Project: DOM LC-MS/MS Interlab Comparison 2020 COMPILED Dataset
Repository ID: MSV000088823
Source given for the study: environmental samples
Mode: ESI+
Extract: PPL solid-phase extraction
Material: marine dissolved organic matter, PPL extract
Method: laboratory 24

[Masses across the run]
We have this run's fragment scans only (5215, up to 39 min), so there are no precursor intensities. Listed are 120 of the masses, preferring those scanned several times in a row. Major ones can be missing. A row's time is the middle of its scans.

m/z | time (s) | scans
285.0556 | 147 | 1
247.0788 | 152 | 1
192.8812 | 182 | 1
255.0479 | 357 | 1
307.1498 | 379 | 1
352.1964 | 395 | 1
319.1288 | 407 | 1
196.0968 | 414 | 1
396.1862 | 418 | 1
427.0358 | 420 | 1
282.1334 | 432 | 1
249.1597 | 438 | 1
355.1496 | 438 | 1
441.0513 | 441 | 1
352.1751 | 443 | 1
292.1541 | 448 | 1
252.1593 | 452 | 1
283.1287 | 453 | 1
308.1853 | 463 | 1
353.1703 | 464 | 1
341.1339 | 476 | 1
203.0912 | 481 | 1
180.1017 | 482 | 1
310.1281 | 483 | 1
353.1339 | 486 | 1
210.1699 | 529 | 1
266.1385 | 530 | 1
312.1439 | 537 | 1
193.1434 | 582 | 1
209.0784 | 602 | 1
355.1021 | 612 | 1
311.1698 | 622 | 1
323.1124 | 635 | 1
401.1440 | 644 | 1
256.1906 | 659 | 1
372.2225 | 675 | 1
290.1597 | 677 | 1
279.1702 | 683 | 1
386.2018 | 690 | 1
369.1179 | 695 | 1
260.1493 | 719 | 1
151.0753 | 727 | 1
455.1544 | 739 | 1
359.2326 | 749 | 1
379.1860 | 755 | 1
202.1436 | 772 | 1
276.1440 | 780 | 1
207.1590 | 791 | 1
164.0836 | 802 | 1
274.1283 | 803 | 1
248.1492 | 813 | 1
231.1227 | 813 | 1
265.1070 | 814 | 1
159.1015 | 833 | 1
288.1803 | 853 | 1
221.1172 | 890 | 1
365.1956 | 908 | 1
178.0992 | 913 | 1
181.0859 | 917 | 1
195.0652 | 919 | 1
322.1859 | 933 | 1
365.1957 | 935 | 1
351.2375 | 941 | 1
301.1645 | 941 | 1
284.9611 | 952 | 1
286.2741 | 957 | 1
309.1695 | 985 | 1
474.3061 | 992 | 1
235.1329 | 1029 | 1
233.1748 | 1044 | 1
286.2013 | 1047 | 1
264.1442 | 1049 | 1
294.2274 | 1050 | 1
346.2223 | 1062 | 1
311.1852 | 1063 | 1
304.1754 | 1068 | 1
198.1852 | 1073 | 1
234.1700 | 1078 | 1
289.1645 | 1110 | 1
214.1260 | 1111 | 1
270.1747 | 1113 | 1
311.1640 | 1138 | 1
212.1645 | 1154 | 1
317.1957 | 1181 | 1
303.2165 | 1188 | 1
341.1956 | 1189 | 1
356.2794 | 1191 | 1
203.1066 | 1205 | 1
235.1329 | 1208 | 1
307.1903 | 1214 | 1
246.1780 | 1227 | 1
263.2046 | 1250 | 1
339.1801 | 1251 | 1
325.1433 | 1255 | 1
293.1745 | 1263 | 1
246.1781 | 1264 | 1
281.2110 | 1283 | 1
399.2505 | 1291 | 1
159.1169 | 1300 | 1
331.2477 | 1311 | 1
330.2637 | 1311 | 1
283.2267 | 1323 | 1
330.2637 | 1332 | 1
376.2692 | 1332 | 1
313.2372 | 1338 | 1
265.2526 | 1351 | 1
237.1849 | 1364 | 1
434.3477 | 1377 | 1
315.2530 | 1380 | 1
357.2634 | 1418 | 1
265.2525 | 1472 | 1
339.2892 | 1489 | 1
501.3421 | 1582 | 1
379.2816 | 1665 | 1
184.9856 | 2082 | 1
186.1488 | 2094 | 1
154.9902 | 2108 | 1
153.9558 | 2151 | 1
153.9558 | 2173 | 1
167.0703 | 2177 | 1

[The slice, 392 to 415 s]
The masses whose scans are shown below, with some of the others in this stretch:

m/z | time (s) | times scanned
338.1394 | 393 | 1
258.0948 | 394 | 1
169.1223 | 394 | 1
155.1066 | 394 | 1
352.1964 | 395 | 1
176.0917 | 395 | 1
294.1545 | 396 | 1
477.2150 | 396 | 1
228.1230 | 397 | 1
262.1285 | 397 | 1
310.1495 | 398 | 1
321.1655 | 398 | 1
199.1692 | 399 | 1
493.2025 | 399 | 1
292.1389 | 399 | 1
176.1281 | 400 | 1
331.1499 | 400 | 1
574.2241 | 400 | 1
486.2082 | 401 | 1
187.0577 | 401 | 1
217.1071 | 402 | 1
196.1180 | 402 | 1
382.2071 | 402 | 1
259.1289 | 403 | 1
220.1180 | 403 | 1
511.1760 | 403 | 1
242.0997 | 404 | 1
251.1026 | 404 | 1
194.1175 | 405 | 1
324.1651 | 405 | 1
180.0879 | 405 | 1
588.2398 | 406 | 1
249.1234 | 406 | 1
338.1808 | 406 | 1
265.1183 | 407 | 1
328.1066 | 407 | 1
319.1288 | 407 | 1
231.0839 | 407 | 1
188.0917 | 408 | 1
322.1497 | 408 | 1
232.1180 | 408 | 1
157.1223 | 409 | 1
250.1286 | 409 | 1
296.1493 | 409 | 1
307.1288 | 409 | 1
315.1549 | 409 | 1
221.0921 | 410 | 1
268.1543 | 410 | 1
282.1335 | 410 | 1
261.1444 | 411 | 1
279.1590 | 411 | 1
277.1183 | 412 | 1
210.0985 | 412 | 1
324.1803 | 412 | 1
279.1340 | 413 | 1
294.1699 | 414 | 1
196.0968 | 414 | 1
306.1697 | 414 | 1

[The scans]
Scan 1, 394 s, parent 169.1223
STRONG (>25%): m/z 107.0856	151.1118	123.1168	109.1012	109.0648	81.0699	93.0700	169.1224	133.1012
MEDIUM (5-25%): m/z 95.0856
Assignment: Ion C10H17O2+, likely [M+H]+ of C10H16O2; structure open. Estimated probability 0.97.

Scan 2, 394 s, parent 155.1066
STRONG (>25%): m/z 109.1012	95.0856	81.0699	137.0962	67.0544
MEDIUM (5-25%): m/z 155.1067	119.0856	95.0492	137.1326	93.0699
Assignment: Composition C9H15O2+; not identified further. Estimated probability 1.00.

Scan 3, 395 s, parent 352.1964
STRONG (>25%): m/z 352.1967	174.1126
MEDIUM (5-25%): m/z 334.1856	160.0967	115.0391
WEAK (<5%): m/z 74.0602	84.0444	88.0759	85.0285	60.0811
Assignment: Composition C15H30NO8+; not identified further. Estimated probability 0.98.

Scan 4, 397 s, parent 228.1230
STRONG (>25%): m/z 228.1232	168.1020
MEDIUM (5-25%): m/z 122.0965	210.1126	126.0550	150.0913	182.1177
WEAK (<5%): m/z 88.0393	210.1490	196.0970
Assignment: Composition C11H18NO4+; not identified further. Estimated probability 1.00. Class: Carboxylic acids and derivatives.

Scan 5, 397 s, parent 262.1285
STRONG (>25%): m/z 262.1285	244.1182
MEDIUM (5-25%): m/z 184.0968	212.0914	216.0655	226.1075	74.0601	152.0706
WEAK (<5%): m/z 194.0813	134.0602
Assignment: Composition C11H20NO6+; not identified further. Estimated probability 0.99.

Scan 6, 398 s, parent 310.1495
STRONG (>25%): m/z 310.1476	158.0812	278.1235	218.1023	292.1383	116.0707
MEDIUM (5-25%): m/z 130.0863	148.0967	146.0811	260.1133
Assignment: Composition C12H24NO8+; not identified further. Estimated probability 1.00.

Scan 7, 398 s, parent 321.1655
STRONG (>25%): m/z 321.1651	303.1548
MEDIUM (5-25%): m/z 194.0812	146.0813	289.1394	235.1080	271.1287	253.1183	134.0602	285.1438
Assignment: Ion C13H25N2O7+, likely [M+H]+ of C13H24N2O7; structure open. Estimated probability 0.93.

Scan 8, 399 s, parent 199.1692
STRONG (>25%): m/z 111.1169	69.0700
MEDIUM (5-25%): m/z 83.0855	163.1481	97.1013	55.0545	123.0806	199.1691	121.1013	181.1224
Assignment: Composition C12H23O2+; not identified further. Estimated probability 1.00.

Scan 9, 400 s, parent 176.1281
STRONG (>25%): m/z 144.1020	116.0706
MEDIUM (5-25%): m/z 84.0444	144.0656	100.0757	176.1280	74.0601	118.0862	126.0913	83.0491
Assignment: Ion C8H18NO3+, likely [M+H]+ of C8H17NO3; structure open. Estimated probability 0.96.

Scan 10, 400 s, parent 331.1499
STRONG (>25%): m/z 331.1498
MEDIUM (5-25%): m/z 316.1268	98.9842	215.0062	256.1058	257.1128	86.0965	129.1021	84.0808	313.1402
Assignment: Ion C14H23N2O7+, likely [M+H]+ of C14H22N2O7; structure open. Estimated probability 0.94.

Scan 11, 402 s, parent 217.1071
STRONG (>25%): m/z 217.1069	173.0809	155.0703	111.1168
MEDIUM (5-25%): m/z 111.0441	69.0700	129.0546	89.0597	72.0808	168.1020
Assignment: Ion C10H17O5+, likely [M+H]+ of C10H16O5; structure open. Estimated probability 0.79.
Chance of each structure:
  Lactone G (AA-DEG), O=C1CCCCC(=O)OCCOCCO1 as [M+H]+ 0.31
  bis(2-hydroxyethyl) hexanedioate, O=C(CCCCC(=O)OCCO)OCCO as [M+H-H2O]+ 0.08
  other 0.61

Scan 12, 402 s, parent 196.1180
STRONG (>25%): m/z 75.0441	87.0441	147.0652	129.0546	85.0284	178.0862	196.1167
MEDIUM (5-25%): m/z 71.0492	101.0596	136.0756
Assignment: Composition C7H18NO5+; not identified further. Estimated probability 1.00. Class: Organooxygen compounds.

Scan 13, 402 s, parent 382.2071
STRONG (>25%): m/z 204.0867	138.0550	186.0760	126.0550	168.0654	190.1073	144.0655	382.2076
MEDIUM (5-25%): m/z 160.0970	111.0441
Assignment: Ion C16H32NO9+, likely [M+H]+ of C16H31NO9; structure open. Estimated probability 0.86.

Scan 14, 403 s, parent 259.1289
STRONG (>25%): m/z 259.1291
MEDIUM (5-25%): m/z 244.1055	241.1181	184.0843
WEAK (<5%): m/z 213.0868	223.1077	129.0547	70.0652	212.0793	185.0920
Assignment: Ion C11H19N2O5+, likely [M+H]+ of C11H18N2O5; structure open. Estimated probability 0.98. Class: Carboxylic acids and derivatives.

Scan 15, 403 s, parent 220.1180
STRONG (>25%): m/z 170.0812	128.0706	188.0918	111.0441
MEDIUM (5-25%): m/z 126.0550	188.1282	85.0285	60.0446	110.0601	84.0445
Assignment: Ion C9H18NO5+, likely [M+H]+ of C9H17NO5; structure open. Estimated probability 0.97. Class: Organooxygen compounds.

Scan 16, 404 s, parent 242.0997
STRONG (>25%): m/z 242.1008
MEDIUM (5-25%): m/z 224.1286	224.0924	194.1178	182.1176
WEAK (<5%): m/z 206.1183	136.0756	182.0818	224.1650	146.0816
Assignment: Composition C9H17NNaO5+; not identified further. This ion alone may not settle the call.

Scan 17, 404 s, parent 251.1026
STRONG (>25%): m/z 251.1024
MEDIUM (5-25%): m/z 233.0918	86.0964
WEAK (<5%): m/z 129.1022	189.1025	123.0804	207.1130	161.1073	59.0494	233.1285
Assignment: Composition C12H15N2O4+; not identified further. Estimated probability 0.99.

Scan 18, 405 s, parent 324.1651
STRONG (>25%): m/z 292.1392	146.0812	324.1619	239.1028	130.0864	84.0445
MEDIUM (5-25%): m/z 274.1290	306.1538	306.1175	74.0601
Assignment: Ion C13H26NO8+, likely [M+H]+ of C13H25NO8; structure open. Estimated probability 0.94.

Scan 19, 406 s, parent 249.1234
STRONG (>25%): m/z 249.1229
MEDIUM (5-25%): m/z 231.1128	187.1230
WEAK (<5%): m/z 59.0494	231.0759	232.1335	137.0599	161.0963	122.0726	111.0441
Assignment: Composition C13H17N2O3+; not identified further. Estimated probability 0.98.

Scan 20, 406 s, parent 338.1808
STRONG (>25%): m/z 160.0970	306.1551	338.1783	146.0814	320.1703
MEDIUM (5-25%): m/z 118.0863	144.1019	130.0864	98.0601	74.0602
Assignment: Composition C14H28NO8+; not identified further. Estimated probability 1.00. Class: Organooxygen compounds.

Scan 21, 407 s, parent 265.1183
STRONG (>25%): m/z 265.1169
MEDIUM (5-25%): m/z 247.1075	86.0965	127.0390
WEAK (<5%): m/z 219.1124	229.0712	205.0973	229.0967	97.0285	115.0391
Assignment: Composition C13H17N2O4+; not identified further. Estimated probability 0.99.

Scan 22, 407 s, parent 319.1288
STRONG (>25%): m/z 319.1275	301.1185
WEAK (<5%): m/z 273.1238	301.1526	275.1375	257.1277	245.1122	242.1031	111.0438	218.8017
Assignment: Composition C16H19N2O5+; not identified further. Estimated probability 1.00.

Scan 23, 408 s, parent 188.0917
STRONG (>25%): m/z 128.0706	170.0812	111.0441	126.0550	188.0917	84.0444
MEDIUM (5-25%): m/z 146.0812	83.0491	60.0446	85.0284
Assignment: Composition C8H14NO4+; not identified further. Estimated probability 1.00. Class: Organooxygen compounds.

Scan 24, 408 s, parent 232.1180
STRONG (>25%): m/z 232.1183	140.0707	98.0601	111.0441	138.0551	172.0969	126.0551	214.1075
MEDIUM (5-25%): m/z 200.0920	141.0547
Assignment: Composition C10H18NO5+; not identified further. Estimated probability 1.00.

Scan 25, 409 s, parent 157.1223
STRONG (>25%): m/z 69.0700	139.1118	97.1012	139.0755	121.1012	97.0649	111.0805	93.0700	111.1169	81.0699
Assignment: Ion C9H17O2+, likely [M+H]+ of C9H16O2; structure open. Estimated probability 0.94. Class: Lactones.
Chance of each structure for C9H16O2 [M+H]+:
  Hept-trans-2-en-1-yl acetate, CCCCC=CCOC(C)=O 0.03
  hex-2-en-1-yl propanoate, CCCC=CCOC(=O)CC 0.03
  Delta-nonalactone, CCCCC1CCCC(=O)O1 0.03
  Allyl hexanoate, C=CCOC(=O)CCCCC 0.03
  other 0.88

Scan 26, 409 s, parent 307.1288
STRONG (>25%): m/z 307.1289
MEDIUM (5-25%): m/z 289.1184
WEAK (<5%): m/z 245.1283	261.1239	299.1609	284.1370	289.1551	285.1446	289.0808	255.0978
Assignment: Composition C15H19N2O5+; not identified further. Estimated probability 1.00.

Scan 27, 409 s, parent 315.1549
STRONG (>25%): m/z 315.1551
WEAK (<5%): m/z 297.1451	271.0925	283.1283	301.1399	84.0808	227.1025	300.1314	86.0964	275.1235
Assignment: Ion formula probably C14H23N2O6+. Estimated probability 0.73.

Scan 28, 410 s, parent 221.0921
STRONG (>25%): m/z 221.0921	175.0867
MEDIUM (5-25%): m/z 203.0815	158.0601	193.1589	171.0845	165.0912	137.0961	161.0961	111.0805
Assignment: Ion C11H13N2O3+, likely [M+H]+ of C11H12N2O3; structure open. Estimated probability 0.95.
Chance of each structure for C11H12N2O3 [M+H]+:
  Oxindolylalanine, NC(CC1C(=O)Nc2ccccc21)C(=O)O 0.47
  other 0.53

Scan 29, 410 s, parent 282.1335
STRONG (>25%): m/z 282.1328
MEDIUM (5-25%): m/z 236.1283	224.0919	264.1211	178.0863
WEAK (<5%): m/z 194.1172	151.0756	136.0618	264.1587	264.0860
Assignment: Ion C14H20NO5+, likely [M+H]+ of C14H19NO5; structure open. Estimated probability 0.90.

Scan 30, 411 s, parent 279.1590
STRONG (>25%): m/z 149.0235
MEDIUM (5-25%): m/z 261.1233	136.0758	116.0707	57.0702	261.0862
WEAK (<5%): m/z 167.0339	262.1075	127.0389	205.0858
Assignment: Ion C16H23O4+, likely [M+H]+ of C16H22O4; structure open. Estimated probability 0.93. Class: Benzene and substituted derivatives.
Chance of each structure for C16H22O4 [M+H]+:
  Dibutyl phthalate, CCCCOC(=O)c1ccccc1C(=O)OCCCC 0.32
  Octyl hydrogen phthalate, CCCCCCCCOC(=O)c1ccccc1C(=O)O 0.07
  Diisobutyl phthalate, CC(C)COC(=O)c1ccccc1C(=O)OCC(C)C 0.06
  Butyl isobutyl phthalate, CCCCOC(=O)c1ccccc1C(=O)OCC(C)C 0.03
  other 0.52

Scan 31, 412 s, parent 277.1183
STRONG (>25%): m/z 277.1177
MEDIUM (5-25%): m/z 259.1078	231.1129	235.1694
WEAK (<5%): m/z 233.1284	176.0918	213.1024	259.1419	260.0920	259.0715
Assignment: Composition C14H17N2O4+; not identified further. Estimated probability 1.00.

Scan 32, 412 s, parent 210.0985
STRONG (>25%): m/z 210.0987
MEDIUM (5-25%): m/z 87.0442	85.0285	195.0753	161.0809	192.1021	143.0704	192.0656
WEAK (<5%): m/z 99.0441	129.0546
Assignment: Ion C8H12N5O2+, likely [M+H]+ of C8H11N5O2; structure open. Estimated probability 0.95.

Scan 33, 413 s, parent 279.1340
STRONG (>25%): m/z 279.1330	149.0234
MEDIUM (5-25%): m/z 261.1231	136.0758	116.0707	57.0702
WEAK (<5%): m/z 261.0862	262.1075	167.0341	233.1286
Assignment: Composition C14H19N2O4+; not identified further. Estimated probability 0.99.

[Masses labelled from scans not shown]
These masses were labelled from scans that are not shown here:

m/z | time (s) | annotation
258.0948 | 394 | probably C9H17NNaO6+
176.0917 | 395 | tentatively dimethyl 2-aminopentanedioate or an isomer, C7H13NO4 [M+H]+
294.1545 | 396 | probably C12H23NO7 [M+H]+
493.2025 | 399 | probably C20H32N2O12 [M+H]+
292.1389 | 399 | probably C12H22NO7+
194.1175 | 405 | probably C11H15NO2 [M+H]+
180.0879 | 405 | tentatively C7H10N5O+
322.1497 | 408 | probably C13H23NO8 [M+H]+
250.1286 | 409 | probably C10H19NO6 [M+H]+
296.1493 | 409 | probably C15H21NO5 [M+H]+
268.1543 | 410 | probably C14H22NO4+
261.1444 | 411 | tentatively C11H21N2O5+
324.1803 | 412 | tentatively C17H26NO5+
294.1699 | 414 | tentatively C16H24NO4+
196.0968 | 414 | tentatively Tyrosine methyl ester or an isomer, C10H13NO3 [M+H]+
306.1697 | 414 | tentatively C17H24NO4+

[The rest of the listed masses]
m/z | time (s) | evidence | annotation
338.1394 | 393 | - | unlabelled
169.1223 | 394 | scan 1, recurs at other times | probably C10H16O2 [M+H]+ (perhaps background, or a peak's tail)
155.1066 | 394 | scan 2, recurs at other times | C9H15O2+ (perhaps background, or a peak's tail)
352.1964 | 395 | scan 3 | C15H30NO8+
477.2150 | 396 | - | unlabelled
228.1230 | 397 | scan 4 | C11H18NO4+
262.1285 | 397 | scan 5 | C11H20NO6+
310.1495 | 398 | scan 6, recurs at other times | C12H24NO8+ (perhaps background, or a peak's tail)
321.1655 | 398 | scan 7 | probably C13H24N2O7 [M+H]+
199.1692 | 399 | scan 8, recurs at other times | C12H23O2+ (perhaps background, or a peak's tail)
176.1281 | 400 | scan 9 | probably C8H17NO3 [M+H]+
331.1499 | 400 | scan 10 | probably C14H22N2O7 [M+H]+
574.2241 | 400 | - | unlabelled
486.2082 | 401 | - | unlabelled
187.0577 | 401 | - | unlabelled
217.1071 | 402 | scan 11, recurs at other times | probably C10H16O5 [M+H]+ (perhaps background, or a peak's tail)
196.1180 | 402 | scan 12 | C7H18NO5+
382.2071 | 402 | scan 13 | probably C16H31NO9 [M+H]+
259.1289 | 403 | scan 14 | probably C11H18N2O5 [M+H]+
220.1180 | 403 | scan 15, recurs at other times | probably C9H17NO5 [M+H]+ (perhaps background, or a peak's tail)
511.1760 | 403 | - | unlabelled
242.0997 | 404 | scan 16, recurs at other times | probably C9H17NNaO5+ (perhaps background, or a peak's tail)
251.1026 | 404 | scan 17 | C12H15N2O4+
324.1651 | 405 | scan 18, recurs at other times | probably C13H25NO8 [M+H]+ (perhaps background, or a peak's tail)
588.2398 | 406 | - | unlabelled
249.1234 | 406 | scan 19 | C13H17N2O3+
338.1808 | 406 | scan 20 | C14H28NO8+
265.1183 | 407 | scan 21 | C13H17N2O4+
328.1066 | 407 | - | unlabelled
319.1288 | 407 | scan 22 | C16H19N2O5+
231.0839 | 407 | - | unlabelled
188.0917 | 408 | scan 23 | C8H14NO4+
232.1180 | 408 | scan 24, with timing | probably [M+H-H2O]+ of the molecule that gives 250.1286 (C10H19NO6)
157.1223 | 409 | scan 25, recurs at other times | probably C9H16O2 [M+H]+ (perhaps background, or a peak's tail)
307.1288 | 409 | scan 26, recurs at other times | C15H19N2O5+ (perhaps background, or a peak's tail)
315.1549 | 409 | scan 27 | tentatively C14H23N2O6+
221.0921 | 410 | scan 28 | probably C11H12N2O3 [M+H]+
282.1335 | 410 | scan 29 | probably C14H19NO5 [M+H]+
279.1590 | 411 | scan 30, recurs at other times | probably C16H22O4 [M+H]+ (perhaps background, or a peak's tail)
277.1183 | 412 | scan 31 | C14H17N2O4+
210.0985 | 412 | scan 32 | probably C8H11N5O2 [M+H]+
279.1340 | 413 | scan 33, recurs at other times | C14H19N2O4+ (perhaps background, or a peak's tail)

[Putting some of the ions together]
- At 409 s, 2 masses probably come from one molecule, C10H19NO6: 250.1286 [M+H]+ and 232.1180 [M+H-H2O]+.